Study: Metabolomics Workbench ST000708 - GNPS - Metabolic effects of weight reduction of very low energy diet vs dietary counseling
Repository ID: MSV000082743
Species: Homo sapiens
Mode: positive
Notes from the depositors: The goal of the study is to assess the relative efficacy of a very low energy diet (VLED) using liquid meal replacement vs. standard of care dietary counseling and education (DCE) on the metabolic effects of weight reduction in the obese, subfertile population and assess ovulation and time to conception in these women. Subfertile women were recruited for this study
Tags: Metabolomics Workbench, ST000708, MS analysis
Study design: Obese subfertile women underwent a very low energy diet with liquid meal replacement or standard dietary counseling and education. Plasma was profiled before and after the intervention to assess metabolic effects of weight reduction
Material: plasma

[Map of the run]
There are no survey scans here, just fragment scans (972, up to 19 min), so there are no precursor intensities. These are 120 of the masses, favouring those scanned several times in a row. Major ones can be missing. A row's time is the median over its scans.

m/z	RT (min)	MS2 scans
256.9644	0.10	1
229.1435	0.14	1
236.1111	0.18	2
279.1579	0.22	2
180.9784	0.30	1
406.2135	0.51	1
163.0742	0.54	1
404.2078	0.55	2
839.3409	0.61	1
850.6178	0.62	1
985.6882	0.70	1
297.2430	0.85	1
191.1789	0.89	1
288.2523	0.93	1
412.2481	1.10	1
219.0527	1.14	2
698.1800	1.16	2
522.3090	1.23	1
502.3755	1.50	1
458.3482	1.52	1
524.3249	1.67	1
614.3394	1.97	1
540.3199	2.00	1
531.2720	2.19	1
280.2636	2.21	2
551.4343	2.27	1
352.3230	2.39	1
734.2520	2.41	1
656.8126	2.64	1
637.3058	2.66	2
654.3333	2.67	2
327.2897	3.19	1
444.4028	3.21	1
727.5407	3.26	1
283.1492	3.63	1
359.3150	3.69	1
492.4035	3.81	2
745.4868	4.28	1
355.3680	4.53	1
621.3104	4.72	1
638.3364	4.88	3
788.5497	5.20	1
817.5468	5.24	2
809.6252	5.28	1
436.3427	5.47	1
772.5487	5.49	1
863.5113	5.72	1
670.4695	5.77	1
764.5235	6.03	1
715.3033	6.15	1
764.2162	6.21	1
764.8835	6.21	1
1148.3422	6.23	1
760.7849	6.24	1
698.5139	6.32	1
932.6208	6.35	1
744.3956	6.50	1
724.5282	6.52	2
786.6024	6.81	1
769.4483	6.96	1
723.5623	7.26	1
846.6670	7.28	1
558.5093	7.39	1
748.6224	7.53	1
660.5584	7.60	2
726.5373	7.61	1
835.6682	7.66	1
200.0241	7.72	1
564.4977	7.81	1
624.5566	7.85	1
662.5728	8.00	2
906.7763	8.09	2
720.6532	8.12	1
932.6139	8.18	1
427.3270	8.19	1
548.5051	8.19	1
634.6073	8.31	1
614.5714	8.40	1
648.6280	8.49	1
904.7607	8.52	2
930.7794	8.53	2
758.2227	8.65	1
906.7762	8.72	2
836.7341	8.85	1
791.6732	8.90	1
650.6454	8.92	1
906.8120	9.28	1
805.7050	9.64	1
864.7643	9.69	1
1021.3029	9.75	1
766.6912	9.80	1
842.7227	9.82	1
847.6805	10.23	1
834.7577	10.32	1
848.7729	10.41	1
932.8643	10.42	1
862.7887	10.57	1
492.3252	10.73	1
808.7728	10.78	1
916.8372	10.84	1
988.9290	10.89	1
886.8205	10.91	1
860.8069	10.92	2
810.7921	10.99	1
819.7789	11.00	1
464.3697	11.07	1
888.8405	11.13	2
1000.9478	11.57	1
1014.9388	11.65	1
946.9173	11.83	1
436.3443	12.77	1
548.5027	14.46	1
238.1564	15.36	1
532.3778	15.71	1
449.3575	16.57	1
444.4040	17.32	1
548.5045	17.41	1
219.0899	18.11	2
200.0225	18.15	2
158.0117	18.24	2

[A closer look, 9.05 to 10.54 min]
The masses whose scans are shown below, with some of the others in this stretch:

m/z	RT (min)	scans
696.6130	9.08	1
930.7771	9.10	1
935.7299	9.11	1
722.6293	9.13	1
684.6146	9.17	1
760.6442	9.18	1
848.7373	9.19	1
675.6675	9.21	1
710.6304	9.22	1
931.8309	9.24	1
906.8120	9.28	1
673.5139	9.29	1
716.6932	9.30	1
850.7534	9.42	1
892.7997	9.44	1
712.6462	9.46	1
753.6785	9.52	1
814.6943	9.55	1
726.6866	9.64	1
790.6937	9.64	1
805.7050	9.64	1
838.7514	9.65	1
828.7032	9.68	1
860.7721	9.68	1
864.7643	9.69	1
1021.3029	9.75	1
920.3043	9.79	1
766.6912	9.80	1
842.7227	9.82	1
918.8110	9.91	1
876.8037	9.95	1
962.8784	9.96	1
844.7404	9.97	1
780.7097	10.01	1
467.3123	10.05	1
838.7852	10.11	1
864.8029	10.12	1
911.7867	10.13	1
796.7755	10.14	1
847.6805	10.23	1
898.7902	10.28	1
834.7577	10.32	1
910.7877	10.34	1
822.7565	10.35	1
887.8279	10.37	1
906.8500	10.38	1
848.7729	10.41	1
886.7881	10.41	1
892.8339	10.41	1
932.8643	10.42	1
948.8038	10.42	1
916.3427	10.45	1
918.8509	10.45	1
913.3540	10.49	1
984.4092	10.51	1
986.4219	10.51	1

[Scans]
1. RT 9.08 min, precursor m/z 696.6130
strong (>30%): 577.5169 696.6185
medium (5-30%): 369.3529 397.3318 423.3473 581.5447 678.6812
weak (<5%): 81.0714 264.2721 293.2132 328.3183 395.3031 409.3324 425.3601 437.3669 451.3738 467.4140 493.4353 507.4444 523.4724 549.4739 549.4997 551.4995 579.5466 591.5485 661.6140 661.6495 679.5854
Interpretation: triacylglycerol; TG 39:1; C42H78O6; [M+NH4]+. Only the total of carbons and double bonds is known.
Annotated peaks: 328.3183 C20H42NO2+ | 369.3529 C27H45+ | 397.3318 C24H45O4+ | 409.3324 C25H45O4+ | 423.3473 C26H47O4+ | 425.3601 C26H49O4+ | 523.4724 C33H63O4+ | 549.4997 C39H65O+ | 577.5169 C37H69O4+ | 579.5466 C41H71O+ | 679.5854 C42H79O6+ (NH3 lost) | 696.6185 C42H82NO6+ precursor

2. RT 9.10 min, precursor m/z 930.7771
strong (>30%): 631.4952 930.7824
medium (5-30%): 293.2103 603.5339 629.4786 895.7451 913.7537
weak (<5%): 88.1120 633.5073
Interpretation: Ion formula probably C57H104NO8+.
Annotated peaks: 293.2103 C18H29O3+ | 603.5339 C39H71O4+ | 629.4786 C39H65O6+ | 631.4952 C39H67O6+ | 633.5073 C39H69O6+ | 913.7537 C57H101O8+ (NH3 lost) | 930.7824 C57H104NO8+ precursor

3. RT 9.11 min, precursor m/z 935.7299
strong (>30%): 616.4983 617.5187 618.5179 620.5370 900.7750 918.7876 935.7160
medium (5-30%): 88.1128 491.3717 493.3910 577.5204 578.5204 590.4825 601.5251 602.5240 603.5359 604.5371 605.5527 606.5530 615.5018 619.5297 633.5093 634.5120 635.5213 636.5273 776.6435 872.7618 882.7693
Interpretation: Composition C57H100NaO8+; not identified further. Another ion of the same compound would help confirm this.
Annotated peaks: 493.3910 C30H53O5+ | 605.5527 C39H73O4+ | 615.5018 C39H67O5+

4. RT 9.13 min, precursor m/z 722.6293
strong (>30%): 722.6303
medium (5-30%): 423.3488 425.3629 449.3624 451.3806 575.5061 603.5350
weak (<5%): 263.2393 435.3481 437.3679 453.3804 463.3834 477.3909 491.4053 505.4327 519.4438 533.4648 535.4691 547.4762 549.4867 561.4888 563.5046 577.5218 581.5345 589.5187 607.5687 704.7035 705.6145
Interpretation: triacylglycerol; TG 41:2; C44H80O6; [M+NH4]+. Sum composition; the individual chains are not resolved.
Annotated peaks: 423.3488 C26H47O4+ | 425.3629 C26H49O4+ | 435.3481 C27H47O4+ | 449.3624 C28H49O4+ | 451.3806 C28H51O4+ | 477.3909 C30H53O4+ | 519.4438 C33H59O4+ | 535.4691 C34H63O4+ | 549.4867 C35H65O4+ | 561.4888 C36H65O4+ | 563.5046 C36H67O4+ | 575.5061 C37H67O4+ | 577.5218 C37H69O4+ | 589.5187 C38H69O4+ | 603.5350 C39H71O4+ | 722.6303 C44H84NO6+ precursor

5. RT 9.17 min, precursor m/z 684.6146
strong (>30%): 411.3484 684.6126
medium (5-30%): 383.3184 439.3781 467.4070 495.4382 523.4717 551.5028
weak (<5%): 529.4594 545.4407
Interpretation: [M+NH4]+ of TG 38:0, C41H78O6 (rule-based lipid annotation).
Annotated peaks: 411.3484 C25H47O4+ | 439.3781 C27H51O4+ | 467.4070 C29H55O4+ | 495.4382 C31H59O4+ | 523.4717 C33H63O4+ | 551.5028 C35H67O4+ | 684.6126 C41H82NO6+ precursor

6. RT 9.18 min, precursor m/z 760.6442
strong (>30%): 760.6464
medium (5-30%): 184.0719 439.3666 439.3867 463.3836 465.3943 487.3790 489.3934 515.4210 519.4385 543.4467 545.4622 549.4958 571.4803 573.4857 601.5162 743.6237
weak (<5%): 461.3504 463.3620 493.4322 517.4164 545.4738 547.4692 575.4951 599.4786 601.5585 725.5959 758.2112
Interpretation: Formula only (level 4): ion C47H86NO6+; adduct uncertain.
Annotated peaks: 461.3504 C28H47NO4+• | 463.3620 C28H49NO4+• | 465.3943 C29H53O4+ | 487.3790 C31H51O4+ | 489.3934 C31H53O4+ | 519.4385 C33H59O4+ | 545.4738 C32H65O6+ | 547.4692 C35H63O4+ | 573.4857 C37H65O4+ | 601.5162 C39H69O4+ | 601.5585 C40H73O3+ | 760.6464 C47H86NO6+ precursor

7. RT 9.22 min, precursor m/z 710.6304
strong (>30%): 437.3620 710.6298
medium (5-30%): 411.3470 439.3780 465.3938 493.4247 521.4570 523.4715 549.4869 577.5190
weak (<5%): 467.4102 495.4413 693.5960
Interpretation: triacylglycerol; TG 40:1; C43H80O6; [M+NH4]+. Sum composition; the individual chains are not resolved.
Annotated peaks: 411.3470 C25H47O4+ | 437.3620 C27H49O4+ | 439.3780 C27H51O4+ | 465.3938 C29H53O4+ | 467.4102 C29H55O4+ | 493.4247 C31H57O4+ | 495.4413 C31H59O4+ | 521.4570 C33H61O4+ | 523.4715 C33H63O4+ | 549.4869 C35H65O4+ | 577.5190 C37H69O4+ | 710.6298 C43H84NO6+ precursor

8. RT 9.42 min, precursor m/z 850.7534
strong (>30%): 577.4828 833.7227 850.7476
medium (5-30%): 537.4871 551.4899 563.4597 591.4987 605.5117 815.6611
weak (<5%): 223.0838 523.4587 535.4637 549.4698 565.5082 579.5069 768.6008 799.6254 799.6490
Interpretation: Ion formula probably C52H100NO7+.
Annotated peaks: 537.4871 C34H65O4+ | 577.4828 C36H65O5+ | 591.4987 C37H67O5+ | 605.5117 C38H69O5+ | 833.7227 C52H97O7+ (NH3 lost) | 850.7476 C52H100NO7+ precursor

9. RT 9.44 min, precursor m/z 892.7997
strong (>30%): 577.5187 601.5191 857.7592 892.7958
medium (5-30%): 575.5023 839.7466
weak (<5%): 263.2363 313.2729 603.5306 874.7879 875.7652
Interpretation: Likely formula C55H102O7 ([M+NH4]+, ion C55H106NO7+).
Annotated peaks: 575.5023 C37H67O4+ | 577.5187 C37H69O4+ | 839.7466 C55H99O5+ (2 H2O + NH3 lost) | 857.7592 C55H101O6+ (H2O + NH3 lost) | 892.7958 C55H106NO7+ precursor

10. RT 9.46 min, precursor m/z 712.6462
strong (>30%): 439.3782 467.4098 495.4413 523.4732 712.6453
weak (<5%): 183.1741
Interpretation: triacylglycerol; TG 40:0; C43H82O6; [M+NH4]+.
Annotated peaks: 439.3782 C27H51O4+ | 467.4098 C29H55O4+ | 495.4413 C31H59O4+ | 523.4732 C33H63O4+ | 712.6453 C43H86NO6+ precursor

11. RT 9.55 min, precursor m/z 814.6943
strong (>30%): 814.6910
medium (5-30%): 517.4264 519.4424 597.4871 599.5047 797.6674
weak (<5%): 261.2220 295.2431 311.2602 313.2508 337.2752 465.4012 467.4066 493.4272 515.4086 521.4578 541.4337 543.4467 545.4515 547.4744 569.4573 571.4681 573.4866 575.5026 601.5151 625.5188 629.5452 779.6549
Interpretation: Composition C51H92NO6+; not identified further.
Annotated peaks: 261.2220 C18H29O+ | 295.2431 C22H31+ | 313.2508 C22H33O+ | 337.2752 C21H37O3+ | 467.4066 C29H55O4+ | 515.4086 C33H55O4+ | 517.4264 C33H57O4+ | 519.4424 C33H59O4+ | 521.4578 C33H61O4+ | 547.4744 C35H63O4+ | 569.4573 C37H61O4+ | 571.4681 C37H63O4+ | 573.4866 C37H65O4+ | 575.5026 C37H67O4+ | 597.4871 C39H65O4+ | 599.5047 C39H67O4+ | 601.5151 C39H69O4+ | 625.5188 C41H69O4+ | 629.5452 C41H73O4+ | 779.6549 C51H87O5+ (H2O + NH3 lost) | 797.6674 C51H89O6+ (NH3 lost) | 814.6910 C51H92NO6+ precursor

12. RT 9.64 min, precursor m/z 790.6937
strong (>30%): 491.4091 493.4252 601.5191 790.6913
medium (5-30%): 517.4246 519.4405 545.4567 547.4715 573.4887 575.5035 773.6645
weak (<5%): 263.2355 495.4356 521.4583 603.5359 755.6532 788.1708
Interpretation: [M+NH4]+ of TG 46:3, C49H88O6 (rule-based lipid annotation). Sum composition; the individual chains are not resolved.
Annotated peaks: 263.2355 C18H31O+ | 491.4091 C31H55O4+ | 493.4252 C31H57O4+ | 517.4246 C33H57O4+ | 519.4405 C33H59O4+ | 545.4567 C35H61O4+ | 547.4715 C35H63O4+ | 573.4887 C37H65O4+ | 575.5035 C37H67O4+ | 601.5191 C39H69O4+ | 603.5359 C39H71O4+ | 773.6645 C49H89O6+ (NH3 lost) | 790.6913 C49H92NO6+ precursor

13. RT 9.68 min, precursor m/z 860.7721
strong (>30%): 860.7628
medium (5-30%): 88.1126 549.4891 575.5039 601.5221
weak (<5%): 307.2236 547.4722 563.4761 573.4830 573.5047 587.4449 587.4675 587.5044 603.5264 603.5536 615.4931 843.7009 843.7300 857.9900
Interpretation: Composition C54H102NO6+; not identified further.
Annotated peaks: 547.4722 C35H63O4+ | 549.4891 C35H65O4+ | 573.4830 C37H65O4+ | 573.5047 C34H69O6+ | 575.5039 C37H67O4+ | 587.5044 C38H67O4+ | 601.5221 C39H69O4+ | 603.5536 C36H75O6+ | 860.7628 C54H102NO6+ precursor

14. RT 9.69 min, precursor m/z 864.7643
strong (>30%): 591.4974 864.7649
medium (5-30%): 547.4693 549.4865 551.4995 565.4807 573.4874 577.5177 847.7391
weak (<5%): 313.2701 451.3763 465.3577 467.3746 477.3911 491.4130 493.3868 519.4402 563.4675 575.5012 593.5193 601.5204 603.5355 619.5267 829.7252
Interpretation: Composition C53H102NO7+; not identified further. Class: Glycerolipids.
Annotated peaks: 477.3911 C30H53O4+ | 547.4693 C35H63O4+ | 549.4865 C35H65O4+ | 551.4995 C35H67O4+ | 563.4675 C35H63O5+ | 565.4807 C35H65O5+ | 575.5012 C37H67O4+ | 577.5177 C37H69O4+ | 591.4974 C37H67O5+ | 603.5355 C39H71O4+ | 619.5267 C39H71O5+ | 829.7252 C53H97O6+ (H2O + NH3 lost) | 847.7391 C53H99O7+ (NH3 lost) | 864.7649 C53H102NO7+ precursor

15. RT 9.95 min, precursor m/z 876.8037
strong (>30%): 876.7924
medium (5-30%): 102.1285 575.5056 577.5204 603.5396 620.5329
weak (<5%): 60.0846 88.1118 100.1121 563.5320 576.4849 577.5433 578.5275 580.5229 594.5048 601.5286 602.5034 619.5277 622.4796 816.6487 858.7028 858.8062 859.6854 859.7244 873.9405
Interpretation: Composition C55H106NO6+; not identified further. Class: Glycerolipids.
Annotated peaks: 575.5056 C37H67O4+ | 577.5204 C37H69O4+ | 594.5048 C36H68NO5+ | 619.5277 C39H71O5+ | 620.5329 C39H72O5+• | 876.7924 C55H106NO6+ precursor

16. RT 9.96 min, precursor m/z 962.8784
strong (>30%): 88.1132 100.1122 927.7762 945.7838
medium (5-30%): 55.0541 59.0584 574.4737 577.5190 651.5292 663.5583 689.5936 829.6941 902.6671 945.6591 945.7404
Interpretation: Low-mass fragments fit 100.1122 C6H14N+, 88.1132 C5H14N+, 55.0541 C4H7+. Formula: undetermined. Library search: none.

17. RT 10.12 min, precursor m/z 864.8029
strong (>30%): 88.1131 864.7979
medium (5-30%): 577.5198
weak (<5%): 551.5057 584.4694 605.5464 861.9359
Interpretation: Composition C54H106NO6+; not identified further.
Annotated peaks: 577.5198 C37H69O4+ | 605.5464 C39H73O4+ | 864.7979 C54H106NO6+ precursor

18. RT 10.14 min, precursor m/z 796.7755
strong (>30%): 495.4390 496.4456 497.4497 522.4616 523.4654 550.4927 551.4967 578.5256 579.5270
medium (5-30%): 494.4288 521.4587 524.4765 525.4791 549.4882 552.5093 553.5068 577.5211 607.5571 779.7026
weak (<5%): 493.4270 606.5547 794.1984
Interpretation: Ion formula probably C50H102NO5+. Much of the strong signal is not assigned to this ion.

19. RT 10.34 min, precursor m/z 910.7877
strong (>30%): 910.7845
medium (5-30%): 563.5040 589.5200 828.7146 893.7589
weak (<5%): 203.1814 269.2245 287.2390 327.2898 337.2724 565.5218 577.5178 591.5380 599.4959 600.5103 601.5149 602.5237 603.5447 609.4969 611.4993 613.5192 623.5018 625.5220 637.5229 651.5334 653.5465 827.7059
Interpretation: Likely formula C58H100O6 ([M+NH4]+, ion C58H104NO6+).
Annotated peaks: 563.5040 C36H67O4+ | 589.5200 C38H69O4+ | 601.5149 C39H69O4+ | 611.4993 C40H67O4+ | 613.5192 C40H69O4+ | 623.5018 C41H67O4+ | 625.5220 C41H69O4+ | 637.5229 C42H69O4+ | 651.5334 C43H71O4+ | 828.7146 C53H96O6+• | 893.7589 C58H101O6+ (NH3 lost) | 910.7845 C58H104NO6+ precursor

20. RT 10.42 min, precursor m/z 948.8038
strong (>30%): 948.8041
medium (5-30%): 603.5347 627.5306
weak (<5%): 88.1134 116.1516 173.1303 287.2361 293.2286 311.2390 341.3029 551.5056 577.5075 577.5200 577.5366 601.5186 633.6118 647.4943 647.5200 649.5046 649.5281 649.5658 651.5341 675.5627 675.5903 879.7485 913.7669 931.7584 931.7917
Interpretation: Likely formula C61H102O6 ([M+NH4]+, ion C61H106NO6+).
Annotated peaks: 287.2361 C20H31O+ | 311.2390 C22H31O+ | 341.3029 C21H41O3+ | 577.5200 C37H69O4+ | 601.5186 C39H69O4+ | 603.5347 C39H71O4+ | 627.5306 C41H71O4+ | 647.4943 C42H65NO4+• | 647.5200 C40H71O6+ | 651.5341 C43H71O4+ | 675.5903 C43H79O5+ | 879.7485 C57H99O6+ (C4H7N lost) | 931.7917 C61H105NO5+• | 948.8041 C61H106NO6+ precursor

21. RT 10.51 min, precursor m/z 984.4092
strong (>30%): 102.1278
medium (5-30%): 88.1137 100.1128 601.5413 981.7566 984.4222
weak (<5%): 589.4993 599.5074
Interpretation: Low-mass fragments fit 102.1278 C6H16N+, 100.1128 C6H14N+. Formula: undetermined. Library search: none.

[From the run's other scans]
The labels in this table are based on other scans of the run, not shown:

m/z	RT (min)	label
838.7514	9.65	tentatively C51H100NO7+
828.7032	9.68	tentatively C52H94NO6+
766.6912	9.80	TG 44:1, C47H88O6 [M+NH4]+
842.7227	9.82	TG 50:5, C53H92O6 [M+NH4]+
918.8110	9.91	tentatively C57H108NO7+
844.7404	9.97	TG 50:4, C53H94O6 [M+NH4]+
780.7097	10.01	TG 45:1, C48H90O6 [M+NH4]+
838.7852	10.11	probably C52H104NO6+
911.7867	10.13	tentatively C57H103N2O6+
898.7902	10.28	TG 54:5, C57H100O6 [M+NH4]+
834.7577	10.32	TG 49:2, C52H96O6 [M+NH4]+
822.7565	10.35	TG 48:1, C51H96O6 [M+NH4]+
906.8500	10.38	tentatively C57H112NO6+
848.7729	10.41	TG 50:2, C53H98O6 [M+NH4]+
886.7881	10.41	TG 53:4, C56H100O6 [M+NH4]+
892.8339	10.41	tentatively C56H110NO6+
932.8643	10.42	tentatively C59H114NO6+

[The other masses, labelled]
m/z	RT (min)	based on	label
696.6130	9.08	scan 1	TG 39:1, C42H78O6 [M+NH4]+
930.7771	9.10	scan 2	tentatively C57H104NO8+
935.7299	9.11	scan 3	probably C57H100NaO8+
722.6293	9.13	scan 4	TG 41:2, C44H80O6 [M+NH4]+
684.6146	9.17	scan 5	TG 38:0, C41H78O6 [M+NH4]+
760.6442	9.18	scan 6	C47H86NO6+
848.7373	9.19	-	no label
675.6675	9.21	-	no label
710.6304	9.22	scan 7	TG 40:1, C43H80O6 [M+NH4]+
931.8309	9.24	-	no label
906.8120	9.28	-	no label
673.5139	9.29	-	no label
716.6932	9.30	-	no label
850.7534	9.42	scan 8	tentatively C52H100NO7+
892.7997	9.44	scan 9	probably C55H102O7 [M+NH4]+
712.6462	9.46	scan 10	TG 40:0, C43H82O6 [M+NH4]+
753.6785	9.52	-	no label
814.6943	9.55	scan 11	C51H92NO6+
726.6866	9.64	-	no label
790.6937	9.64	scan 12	TG 46:3, C49H88O6 [M+NH4]+
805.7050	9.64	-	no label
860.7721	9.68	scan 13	C54H102NO6+
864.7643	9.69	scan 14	C53H102NO7+
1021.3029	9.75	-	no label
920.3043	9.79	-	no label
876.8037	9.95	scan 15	C55H106NO6+
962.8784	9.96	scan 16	no label
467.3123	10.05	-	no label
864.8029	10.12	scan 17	C54H106NO6+
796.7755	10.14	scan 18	tentatively C50H102NO5+ (the spectrum may be mixed)
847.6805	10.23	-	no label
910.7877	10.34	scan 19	probably C58H100O6 [M+NH4]+
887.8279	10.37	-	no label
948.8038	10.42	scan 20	probably C61H102O6 [M+NH4]+
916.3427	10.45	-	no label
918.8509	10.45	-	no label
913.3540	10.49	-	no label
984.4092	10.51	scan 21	no label
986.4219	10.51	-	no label